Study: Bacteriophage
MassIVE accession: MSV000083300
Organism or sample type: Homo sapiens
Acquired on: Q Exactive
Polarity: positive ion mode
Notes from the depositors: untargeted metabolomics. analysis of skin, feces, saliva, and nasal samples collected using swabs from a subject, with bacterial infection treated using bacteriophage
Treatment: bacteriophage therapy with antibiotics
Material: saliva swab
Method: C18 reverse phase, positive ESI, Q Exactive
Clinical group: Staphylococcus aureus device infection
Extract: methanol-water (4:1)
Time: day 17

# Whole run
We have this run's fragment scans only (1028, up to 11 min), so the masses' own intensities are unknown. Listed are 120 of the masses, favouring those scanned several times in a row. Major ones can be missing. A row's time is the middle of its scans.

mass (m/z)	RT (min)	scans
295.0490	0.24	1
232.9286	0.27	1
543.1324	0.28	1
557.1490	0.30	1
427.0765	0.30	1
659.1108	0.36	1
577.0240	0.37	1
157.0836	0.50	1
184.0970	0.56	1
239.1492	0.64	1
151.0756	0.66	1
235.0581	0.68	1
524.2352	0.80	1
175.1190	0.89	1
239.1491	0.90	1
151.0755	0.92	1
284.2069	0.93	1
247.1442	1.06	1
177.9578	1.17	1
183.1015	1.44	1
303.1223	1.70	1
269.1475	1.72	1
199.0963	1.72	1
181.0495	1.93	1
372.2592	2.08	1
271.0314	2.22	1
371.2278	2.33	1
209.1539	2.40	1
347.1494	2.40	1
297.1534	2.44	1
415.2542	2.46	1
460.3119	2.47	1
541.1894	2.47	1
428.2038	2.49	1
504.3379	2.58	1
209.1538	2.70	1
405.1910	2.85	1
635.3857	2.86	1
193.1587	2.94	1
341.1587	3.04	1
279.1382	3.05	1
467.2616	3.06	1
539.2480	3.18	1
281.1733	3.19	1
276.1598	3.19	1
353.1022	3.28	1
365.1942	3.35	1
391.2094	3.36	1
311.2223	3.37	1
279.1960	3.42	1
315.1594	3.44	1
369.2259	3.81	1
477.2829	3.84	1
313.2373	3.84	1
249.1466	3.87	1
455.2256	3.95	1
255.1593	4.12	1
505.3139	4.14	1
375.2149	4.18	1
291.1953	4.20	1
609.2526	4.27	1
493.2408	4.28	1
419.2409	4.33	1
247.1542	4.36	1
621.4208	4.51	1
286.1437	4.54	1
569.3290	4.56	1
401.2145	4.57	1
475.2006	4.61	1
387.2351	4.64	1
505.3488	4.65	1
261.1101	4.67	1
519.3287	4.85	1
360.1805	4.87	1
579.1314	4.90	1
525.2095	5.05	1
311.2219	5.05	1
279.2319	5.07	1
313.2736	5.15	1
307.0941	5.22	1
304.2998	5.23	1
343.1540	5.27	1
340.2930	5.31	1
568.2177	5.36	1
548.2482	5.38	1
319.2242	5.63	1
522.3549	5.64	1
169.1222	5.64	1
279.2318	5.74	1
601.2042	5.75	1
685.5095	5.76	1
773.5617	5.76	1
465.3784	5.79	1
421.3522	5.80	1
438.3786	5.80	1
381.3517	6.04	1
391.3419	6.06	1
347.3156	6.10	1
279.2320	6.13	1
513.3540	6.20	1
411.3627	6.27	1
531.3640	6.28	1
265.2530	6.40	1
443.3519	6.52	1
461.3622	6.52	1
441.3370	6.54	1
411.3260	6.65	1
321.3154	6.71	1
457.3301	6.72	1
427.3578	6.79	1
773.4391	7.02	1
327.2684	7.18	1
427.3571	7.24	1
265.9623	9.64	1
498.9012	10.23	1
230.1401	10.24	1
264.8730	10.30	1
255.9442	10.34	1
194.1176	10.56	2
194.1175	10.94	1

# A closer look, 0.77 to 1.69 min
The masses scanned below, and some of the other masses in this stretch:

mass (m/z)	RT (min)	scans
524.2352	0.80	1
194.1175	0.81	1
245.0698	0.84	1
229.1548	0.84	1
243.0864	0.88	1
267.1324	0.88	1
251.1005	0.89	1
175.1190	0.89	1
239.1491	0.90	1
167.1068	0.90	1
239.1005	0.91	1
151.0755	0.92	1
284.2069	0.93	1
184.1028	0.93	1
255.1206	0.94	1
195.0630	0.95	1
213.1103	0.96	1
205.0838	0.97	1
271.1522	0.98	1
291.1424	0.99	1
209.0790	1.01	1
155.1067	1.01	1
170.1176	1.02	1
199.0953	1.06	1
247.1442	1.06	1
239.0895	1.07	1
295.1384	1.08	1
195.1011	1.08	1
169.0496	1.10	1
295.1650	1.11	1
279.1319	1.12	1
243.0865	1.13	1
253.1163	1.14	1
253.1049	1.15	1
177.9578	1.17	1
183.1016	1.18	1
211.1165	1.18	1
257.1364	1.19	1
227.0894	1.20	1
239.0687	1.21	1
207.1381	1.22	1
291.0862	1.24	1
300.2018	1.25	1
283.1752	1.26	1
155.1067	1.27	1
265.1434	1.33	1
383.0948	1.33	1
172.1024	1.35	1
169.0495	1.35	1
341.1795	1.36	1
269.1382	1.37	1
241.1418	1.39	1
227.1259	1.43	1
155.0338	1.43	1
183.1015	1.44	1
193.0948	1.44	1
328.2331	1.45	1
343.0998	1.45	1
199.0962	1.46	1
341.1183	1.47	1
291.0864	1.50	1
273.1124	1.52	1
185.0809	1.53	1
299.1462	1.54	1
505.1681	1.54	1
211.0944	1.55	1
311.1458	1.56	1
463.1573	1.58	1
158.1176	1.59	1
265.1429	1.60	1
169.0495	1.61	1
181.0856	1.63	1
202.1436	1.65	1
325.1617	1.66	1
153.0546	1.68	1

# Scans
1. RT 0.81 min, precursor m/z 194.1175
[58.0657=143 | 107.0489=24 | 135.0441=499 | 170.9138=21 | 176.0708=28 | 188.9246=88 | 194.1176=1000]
Tentatively (4-carboxyphenyl)methyl-trimethylazanium, C[N+](C)(C)Cc1ccc(C(=O)O)cc1 (C11H16NO2, [M]+). A better scan would help confirm this.
Peak assignments: 58.0657 C3H8N+ | 107.0489 C7H7O+ | 135.0441 C8H7O2+ | 194.1176 C11H16NO2+ precursor
Structure candidates for C11H16NO2 [M]+, most likely first: (4-carboxyphenyl)methyl-trimethylazanium, C[N+](C)(C)Cc1ccc(C(=O)O)cc1, p=0.62 | (3-carboxyphenyl)methyl-trimethylazanium, C[N+](C)(C)Cc1cccc(C(=O)O)c1, p=0.03 | something else, p=0.35

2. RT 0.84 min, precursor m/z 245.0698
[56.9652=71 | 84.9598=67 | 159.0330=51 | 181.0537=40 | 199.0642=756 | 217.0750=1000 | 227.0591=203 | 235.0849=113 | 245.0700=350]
Likely metal adduct ion.

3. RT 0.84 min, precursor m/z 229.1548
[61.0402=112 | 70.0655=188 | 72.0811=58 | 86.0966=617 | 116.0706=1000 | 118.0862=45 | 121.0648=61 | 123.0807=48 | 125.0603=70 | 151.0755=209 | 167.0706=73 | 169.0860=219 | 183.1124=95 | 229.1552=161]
[M+H]+ of C11H20N2O3; a weak lead is Leucylproline, CC(C)CC(N)C(=O)N1CCCC1C(=O)O or something close to it.
Peak assignments: 70.0655 C4H8N+ | 72.0811 C4H10N+ | 86.0966 C5H12N+ | 116.0706 C5H10NO2+ | 118.0862 C5H12NO2+ | 121.0648 C8H9O+ | 123.0807 C8H11O+ | 125.0603 C7H9O2+ | 151.0755 C9H11O2+ | 169.0860 C9H13O3+ | 183.1124 C9H15N2O2+ | 229.1552 C11H21N2O3+ precursor
Structure candidates for C11H20N2O3 [M+H]+, most likely first: Leucylproline, CC(C)CC(N)C(=O)N1CCCC1C(=O)O, p=0.15 | H-Ile-Pro-OH, CCC(C)C(N)C(=O)N1CCCC1C(=O)O, p=0.08 | something else, p=0.77

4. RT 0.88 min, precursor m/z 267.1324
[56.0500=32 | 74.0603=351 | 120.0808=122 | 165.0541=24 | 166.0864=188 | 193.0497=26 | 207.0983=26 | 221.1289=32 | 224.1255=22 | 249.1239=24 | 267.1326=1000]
Small ions: 166.0864 C9H12NO2+, 120.0808 C8H10N+, 74.0603 C3H8NO+, 56.0500 C3H6N+. No formula scored well. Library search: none.

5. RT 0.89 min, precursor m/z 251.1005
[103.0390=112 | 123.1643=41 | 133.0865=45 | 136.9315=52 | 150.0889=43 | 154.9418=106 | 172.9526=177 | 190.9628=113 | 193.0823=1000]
Best ion formula, uncertain: C10H16N2NaO4+. This ion alone may not settle the call.

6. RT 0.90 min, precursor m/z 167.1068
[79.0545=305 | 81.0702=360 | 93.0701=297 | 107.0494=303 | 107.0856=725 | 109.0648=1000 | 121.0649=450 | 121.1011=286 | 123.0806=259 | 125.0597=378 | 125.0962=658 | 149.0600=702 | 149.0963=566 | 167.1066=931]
Likely formula C10H14O2 ([M+H]+, ion C10H15O2+).
Peak assignments: 79.0545 C6H7+ | 81.0702 C6H9+ | 93.0701 C7H9+ | 107.0494 C7H7O+ | 107.0856 C8H11+ | 109.0648 C7H9O+ | 121.0649 C8H9O+ | 121.1011 C9H13+ | 123.0806 C8H11O+ | 125.0597 C7H9O2+ | 125.0962 C8H13O+ | 149.0963 C10H13O+ | 167.1066 C10H15O2+ precursor

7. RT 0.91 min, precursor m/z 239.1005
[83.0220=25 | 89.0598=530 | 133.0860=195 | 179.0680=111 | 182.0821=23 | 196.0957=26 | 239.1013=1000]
Likely formula C9H16N2O4 ([M+Na]+, ion C9H16N2NaO4+).
Peak assignments: 89.0598 C4H9O2+ | 133.0860 C6H13O3+ | 179.0680 C8H12NaO3+ | 182.0821 C9H12NO3+ | 239.1013 C9H16N2NaO4+ precursor

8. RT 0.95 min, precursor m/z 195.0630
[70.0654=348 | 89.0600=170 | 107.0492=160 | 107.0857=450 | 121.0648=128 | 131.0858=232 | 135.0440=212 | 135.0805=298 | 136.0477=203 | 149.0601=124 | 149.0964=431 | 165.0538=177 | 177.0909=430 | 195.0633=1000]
Small ions: 89.0600 C4H9O2+. No formula scored well. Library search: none.

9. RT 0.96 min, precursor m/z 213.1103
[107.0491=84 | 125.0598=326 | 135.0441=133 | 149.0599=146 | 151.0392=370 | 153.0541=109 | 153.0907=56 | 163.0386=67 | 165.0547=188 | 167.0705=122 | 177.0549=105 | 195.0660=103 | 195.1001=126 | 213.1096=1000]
Best ion formula, uncertain: C9H18NaO4+. The call may need more than this one scan.

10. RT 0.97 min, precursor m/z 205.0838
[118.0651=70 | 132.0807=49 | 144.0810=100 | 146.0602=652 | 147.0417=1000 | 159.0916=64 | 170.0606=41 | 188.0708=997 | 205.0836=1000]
Best ion formula, uncertain: C10H14NaO3+. A better scan would help confirm this.

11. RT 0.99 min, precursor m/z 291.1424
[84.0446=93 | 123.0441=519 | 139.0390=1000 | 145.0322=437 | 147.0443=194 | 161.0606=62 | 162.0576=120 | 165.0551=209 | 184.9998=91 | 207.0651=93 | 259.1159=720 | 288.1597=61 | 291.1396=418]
Mass differences fit CH4O to 259.1159. Small ions: 123.0441 C7H7O2+, 84.0446 C4H6NO+. No formula scored well. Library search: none.

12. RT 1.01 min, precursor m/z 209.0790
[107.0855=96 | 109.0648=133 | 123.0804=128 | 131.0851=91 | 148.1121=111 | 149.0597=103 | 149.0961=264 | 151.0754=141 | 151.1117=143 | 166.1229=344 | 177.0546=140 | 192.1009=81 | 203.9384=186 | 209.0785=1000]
Best ion formula, uncertain: C9H14NaO4+.

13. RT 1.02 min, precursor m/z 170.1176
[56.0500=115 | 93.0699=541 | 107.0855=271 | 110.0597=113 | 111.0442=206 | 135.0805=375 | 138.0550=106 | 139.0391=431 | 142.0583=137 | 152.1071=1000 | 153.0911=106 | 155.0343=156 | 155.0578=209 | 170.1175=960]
Likely formula C9H15NO2 ([M+H]+, ion C9H16NO2+).
Peak assignments: 56.0500 C3H6N+ | 93.0699 C7H9+ | 107.0855 C8H11+ | 110.0597 C6H8NO+ | 111.0442 C6H7O2+ | 135.0805 C9H11O+ | 152.1071 C9H14NO+ | 153.0911 C9H13O2+ | 170.1175 C9H16NO2+ precursor
Structure candidates for C9H15NO2 [M+H]+, most likely first: 1-(aminomethyl)-5-methyl-8-oxabicyclo[3.2.1]octan-3-one, CC12CCC(CN)(CC(=O)C1)O2, p=0.08 | NCC1(CC(=O)O)CC=CCC1 (in silico), p=0.06 | something else, p=0.86

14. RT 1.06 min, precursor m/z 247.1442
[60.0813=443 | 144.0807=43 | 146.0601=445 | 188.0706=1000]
Putatively Hypaphorine (C14H18N2O2, [M+H]+): c1cccc2[nH]cc(CC(C(=O)[O-])[N+](C)(C)C)c12.
Peak assignments: 60.0813 C3H10N+ protonated trimethylamine | 144.0807 C10H10N+ | 146.0601 C9H8NO+ | 188.0706 C11H10NO2+

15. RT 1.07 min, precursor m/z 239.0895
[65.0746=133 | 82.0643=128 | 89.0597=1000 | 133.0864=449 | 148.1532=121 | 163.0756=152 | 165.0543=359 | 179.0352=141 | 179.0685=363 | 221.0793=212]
Mass differences fit H2O to 221.0793, C2H4O2 to 179.0685. Small ions: 133.0864 C6H13O3+, 89.0597 C4H9O2+. No formula scored well. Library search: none.

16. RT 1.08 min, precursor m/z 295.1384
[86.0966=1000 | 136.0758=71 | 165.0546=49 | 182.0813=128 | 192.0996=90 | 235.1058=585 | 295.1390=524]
Small ions: 136.0758 C8H10NO+, 86.0966 C5H12N+. No formula scored well. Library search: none.

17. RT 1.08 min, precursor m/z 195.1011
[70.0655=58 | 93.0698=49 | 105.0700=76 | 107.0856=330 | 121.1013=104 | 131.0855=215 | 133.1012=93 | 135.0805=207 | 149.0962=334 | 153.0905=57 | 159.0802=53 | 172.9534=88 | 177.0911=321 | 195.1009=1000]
Mass differences fit H2O to 177.0911, CH2O2 to 149.0962, C2H4O2 to 135.0805, CH2O2 + H2O to 131.0855. Small ions: 149.0962 C10H13O+, 135.0805 C9H11O+, 133.1012 C10H13+, 131.0855 C10H11+, 121.1013 C9H13+, 107.0856 C8H11+, 105.0700 C8H9+, 93.0698 C7H9+, 70.0655 C4H8N+. No formula scored well. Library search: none.

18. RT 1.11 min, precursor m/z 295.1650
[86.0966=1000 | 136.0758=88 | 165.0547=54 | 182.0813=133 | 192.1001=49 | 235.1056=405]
[M+H]+ of C15H22N2O4; a weak lead is H-Leu-Tyr-OH, CC(C)CC(N)C(=O)NC(Cc1ccc(O)cc1)C(=O)O or something close to it.
Peak assignments: 86.0966 C5H12N+ | 136.0758 C8H10NO+ | 165.0547 C9H9O3+ | 182.0813 C9H12NO3+

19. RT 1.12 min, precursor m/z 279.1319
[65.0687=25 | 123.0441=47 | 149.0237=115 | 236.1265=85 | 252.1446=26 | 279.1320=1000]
Best ion formula, uncertain: C12H20N2NaO4+.
Peak assignments: 123.0441 C7H7O2+ | 149.0237 C8H5O3+ | 236.1265 C11H19NNaO3+ | 279.1320 C12H20N2NaO4+ precursor
Structure candidates for C12H20N2O4 [M+Na]+, most likely first: CC1CC(C(=O)NC(N)=O)(C(C)C(C)C)C(=O)O1, p=0.24 | something else, p=0.76

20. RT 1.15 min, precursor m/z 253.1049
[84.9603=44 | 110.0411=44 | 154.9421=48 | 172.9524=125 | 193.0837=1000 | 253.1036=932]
Likely formula C11H18O5 ([M+Na]+, ion C11H18NaO5+).
Peak assignments: 193.0837 C9H14NaO3+ | 253.1036 C11H18NaO5+ precursor

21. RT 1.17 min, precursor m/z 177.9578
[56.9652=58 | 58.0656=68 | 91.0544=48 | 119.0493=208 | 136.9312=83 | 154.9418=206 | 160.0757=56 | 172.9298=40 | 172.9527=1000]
Likely inorganic or metal-containing ion. A better scan would help confirm this.

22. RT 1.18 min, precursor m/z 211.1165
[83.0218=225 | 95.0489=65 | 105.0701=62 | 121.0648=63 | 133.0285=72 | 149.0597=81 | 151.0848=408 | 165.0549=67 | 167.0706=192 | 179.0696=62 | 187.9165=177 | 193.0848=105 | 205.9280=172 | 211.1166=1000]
Small ions: 121.0648 C8H9O+, 105.0701 C8H9+, 95.0489 C6H7O+. No formula scored well. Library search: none.

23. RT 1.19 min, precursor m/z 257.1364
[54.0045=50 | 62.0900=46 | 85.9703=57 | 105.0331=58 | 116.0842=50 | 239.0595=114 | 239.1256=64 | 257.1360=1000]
Best ion formula, uncertain: C11H22NaO5+. A better scan would help confirm this.

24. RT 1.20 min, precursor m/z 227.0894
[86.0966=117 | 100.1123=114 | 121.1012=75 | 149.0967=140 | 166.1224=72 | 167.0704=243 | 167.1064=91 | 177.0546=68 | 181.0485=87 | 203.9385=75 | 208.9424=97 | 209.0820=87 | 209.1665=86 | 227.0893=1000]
Mass differences fit C2H6O to 181.0485. Small ions: 121.1012 C9H13+. No formula scored well. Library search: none.

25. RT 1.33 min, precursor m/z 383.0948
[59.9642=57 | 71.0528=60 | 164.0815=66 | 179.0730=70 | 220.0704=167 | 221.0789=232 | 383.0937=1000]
Best ion formula, uncertain: C15H20NaO10+. A better scan would help confirm this.
Peak assignments: 220.0704 C10H13NaO4+• | 221.0789 C10H14NaO4+ | 383.0937 C15H20NaO10+ precursor

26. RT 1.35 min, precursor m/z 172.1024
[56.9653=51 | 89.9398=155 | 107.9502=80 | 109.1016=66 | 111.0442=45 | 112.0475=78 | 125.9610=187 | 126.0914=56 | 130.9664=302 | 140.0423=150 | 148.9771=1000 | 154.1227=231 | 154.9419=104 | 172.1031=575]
Small ions: 109.1016 C8H13+. No formula scored well. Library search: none.

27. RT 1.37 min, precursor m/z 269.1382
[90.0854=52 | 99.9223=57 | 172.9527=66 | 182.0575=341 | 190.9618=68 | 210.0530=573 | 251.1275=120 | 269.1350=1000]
Mass differences fit H2O to 251.1275. Tentative formulas, best first: C14H21O5+, score 0.89. The first would be C14H20O5 as [M+H]+. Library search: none.

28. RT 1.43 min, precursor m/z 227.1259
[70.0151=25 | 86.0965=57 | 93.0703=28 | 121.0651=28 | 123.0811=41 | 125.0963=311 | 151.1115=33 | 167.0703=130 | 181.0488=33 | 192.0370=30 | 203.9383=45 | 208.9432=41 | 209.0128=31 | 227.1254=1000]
Small ions: 151.1115 C10H15O+, 86.0965 C5H12N+. No formula scored well. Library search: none.

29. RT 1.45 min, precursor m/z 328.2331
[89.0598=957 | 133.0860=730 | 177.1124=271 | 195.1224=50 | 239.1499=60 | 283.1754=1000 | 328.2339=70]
Tentatively CCOCCOCCOCCOCCOCCOCCO (C14H30O7, [M+NH4]+).
Peak assignments: 89.0598 C4H9O2+ | 133.0860 C6H13O3+ | 177.1124 C8H17O4+ | 195.1224 C8H19O5+ | 239.1499 C10H23O6+ | 283.1754 C12H27O7+ | 328.2339 C14H34NO7+ precursor
Structure candidates for C14H30O7 [M+NH4]+, most likely first: CCOCCOCCOCCOCCOCCOCCO, p=0.63 | something else, p=0.37

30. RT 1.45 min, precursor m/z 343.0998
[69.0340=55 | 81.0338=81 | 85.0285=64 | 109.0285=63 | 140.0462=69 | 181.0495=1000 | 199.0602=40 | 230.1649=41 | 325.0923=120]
C13H20NaO9+ fits the precursor's mass; [M+Na]+ of C13H20O9. Structure not assigned.
Peak assignments: 69.0340 C4H5O+ | 81.0338 C5H5O+ | 85.0285 C4H5O2+ | 109.0285 C6H5O2+ | 181.0495 C9H9O4+ | 199.0602 C9H11O5+

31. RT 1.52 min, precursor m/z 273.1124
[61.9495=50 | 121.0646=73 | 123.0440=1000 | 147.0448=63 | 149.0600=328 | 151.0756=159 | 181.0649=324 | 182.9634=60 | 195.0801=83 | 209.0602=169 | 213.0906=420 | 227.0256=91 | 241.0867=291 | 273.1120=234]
Likely formula C16H16O4 ([M+H]+, ion C16H17O4+).
Peak assignments: 121.0646 C8H9O+ | 123.0440 C7H7O2+ | 147.0448 C9H7O2+ | 149.0600 C9H9O2+ | 151.0756 C9H11O2+ | 181.0649 C13H9O+ | 195.0801 C14H11O+ | 209.0602 C14H9O2+ | 213.0906 C14H13O2+ | 241.0867 C15H13O3+ | 273.1120 C16H17O4+ precursor

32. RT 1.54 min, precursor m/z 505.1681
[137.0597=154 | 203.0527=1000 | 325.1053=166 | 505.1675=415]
[M+Na]+ of C23H30O11; a weak lead is Hovetrichoside A, COc1cc(C(CO)C(OC2OC(CO)C(O)C(O)C2O)c2ccc(O)c(OC)c2)ccc1O or something close to it.
Peak assignments: 137.0597 C8H9O2+ | 203.0527 C6H12NaO6+ | 325.1053 C17H18NaO5+ | 505.1675 C23H30NaO11+ precursor

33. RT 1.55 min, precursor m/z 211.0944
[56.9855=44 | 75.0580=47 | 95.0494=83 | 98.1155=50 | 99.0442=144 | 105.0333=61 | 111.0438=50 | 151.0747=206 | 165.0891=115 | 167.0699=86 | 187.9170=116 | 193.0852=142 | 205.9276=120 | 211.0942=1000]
Best ion formula, uncertain: C9H16NaO4+. A better scan would help confirm this.
Peak assignments: 95.0494 C6H7O+ | 99.0442 C5H7O2+ | 105.0333 C7H5O+ | 111.0438 C6H7O2+ | 151.0747 C9H11O2+ | 165.0891 C8H14NaO2+ | 211.0942 C9H16NaO4+ precursor

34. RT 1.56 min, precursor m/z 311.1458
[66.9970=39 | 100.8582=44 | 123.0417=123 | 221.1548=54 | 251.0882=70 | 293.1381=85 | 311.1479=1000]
Best ion formula, uncertain: C14H24NaO6+. A better scan would help confirm this.
Peak assignments: 123.0417 C5H8NaO2+ | 251.0882 C11H16NaO5+ | 311.1479 C14H24NaO6+ precursor

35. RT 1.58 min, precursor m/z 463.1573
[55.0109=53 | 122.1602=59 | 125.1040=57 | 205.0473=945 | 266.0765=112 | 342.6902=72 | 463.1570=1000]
Best ion formula, uncertain: C21H28NaO10+.
Peak assignments: 205.0473 C9H10NaO4+ | 266.0765 C11H15NaO6+• | 463.1570 C21H28NaO10+ precursor

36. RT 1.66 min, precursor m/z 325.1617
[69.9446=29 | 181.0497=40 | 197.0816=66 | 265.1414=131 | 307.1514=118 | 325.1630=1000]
Best ion formula, uncertain: C15H26NaO6+.
Peak assignments: 197.0816 C10H13O4+ | 265.1414 C13H22NaO4+ | 307.1514 C15H24NaO5+ | 325.1630 C15H26NaO6+ precursor

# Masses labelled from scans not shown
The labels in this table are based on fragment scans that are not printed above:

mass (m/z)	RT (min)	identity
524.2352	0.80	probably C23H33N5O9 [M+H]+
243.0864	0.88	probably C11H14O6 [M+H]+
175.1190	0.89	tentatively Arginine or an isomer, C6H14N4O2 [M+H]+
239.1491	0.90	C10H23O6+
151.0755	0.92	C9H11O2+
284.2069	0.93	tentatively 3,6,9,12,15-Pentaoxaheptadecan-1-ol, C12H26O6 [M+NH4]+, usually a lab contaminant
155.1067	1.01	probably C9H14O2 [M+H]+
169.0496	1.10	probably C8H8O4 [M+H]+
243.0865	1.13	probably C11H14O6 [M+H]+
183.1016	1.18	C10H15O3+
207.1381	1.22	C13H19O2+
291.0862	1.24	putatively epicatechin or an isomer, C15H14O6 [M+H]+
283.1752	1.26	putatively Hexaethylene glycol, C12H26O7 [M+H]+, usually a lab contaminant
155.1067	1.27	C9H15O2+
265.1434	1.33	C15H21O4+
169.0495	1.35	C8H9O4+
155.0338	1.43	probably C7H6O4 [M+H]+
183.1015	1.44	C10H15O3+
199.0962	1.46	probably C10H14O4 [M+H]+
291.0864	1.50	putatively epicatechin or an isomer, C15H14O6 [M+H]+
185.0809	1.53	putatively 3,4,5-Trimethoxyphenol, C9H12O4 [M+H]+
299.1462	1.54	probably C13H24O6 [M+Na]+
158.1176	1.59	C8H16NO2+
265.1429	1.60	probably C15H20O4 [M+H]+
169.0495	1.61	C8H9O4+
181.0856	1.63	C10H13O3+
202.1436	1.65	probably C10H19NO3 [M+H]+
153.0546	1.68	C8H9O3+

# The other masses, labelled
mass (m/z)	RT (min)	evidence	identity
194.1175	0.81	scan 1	tentatively (4-carboxyphenyl)methyl-trimethylazanium, C11H16NO2 [M]+, usually a lab contaminant
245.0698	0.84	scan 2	probably a metal adduct ion
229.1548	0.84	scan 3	tentatively Leucylproline or an isomer, C11H20N2O3 [M+H]+
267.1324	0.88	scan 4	unknown
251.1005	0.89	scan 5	tentatively C10H16N2NaO4+
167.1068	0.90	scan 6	probably C10H14O2 [M+H]+
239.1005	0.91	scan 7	probably C9H16N2O4 [M+Na]+
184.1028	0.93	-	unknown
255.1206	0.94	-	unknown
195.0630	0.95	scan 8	unknown
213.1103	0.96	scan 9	tentatively C9H18NaO4+
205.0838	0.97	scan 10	tentatively C10H14NaO3+
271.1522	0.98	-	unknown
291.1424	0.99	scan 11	unknown
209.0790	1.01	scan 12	tentatively C9H14NaO4+
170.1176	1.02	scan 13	probably C9H15NO2 [M+H]+
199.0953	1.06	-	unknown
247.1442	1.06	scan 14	putatively Hypaphorine, C14H18N2O2 [M+H]+
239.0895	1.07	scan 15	unknown
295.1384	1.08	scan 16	unknown
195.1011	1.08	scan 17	unknown
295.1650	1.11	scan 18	tentatively H-Leu-Tyr-OH or an isomer, C15H22N2O4 [M+H]+
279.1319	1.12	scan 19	tentatively C12H20N2NaO4+
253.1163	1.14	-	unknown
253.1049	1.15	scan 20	probably C11H18O5 [M+Na]+
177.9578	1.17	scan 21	probably an inorganic or metal-containing ion
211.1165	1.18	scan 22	unknown
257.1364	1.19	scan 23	tentatively C11H22NaO5+
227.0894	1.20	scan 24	unknown
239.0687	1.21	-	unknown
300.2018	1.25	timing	probably [M+NH4]+ of the molecule that gives 283.1752 (putatively Hexaethylene glycol), usually a lab contaminant
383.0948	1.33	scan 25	tentatively C15H20NaO10+
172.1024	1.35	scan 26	unknown
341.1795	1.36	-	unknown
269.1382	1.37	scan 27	unknown
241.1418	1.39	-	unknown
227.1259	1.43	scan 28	unknown
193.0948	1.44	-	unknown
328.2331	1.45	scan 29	tentatively CCOCCOCCOCCOCCOCCOCCO, C14H30O7 [M+NH4]+, usually a lab contaminant
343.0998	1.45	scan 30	probably C13H20O9 [M+Na]+
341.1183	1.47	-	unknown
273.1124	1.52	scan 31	probably C16H16O4 [M+H]+
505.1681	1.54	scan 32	tentatively Hovetrichoside A or an isomer, C23H30O11 [M+Na]+
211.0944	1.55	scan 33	tentatively C9H16NaO4+
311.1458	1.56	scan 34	tentatively C14H24NaO6+
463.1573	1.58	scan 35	tentatively C21H28NaO10+
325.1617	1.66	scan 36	tentatively C15H26NaO6+

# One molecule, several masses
- At 1.26 min, 2 masses probably come from one molecule, putatively Hexaethylene glycol (C12H26O7), usually a lab contaminant: 283.1752 [M+H]+ and 300.2018 [M+NH4]+.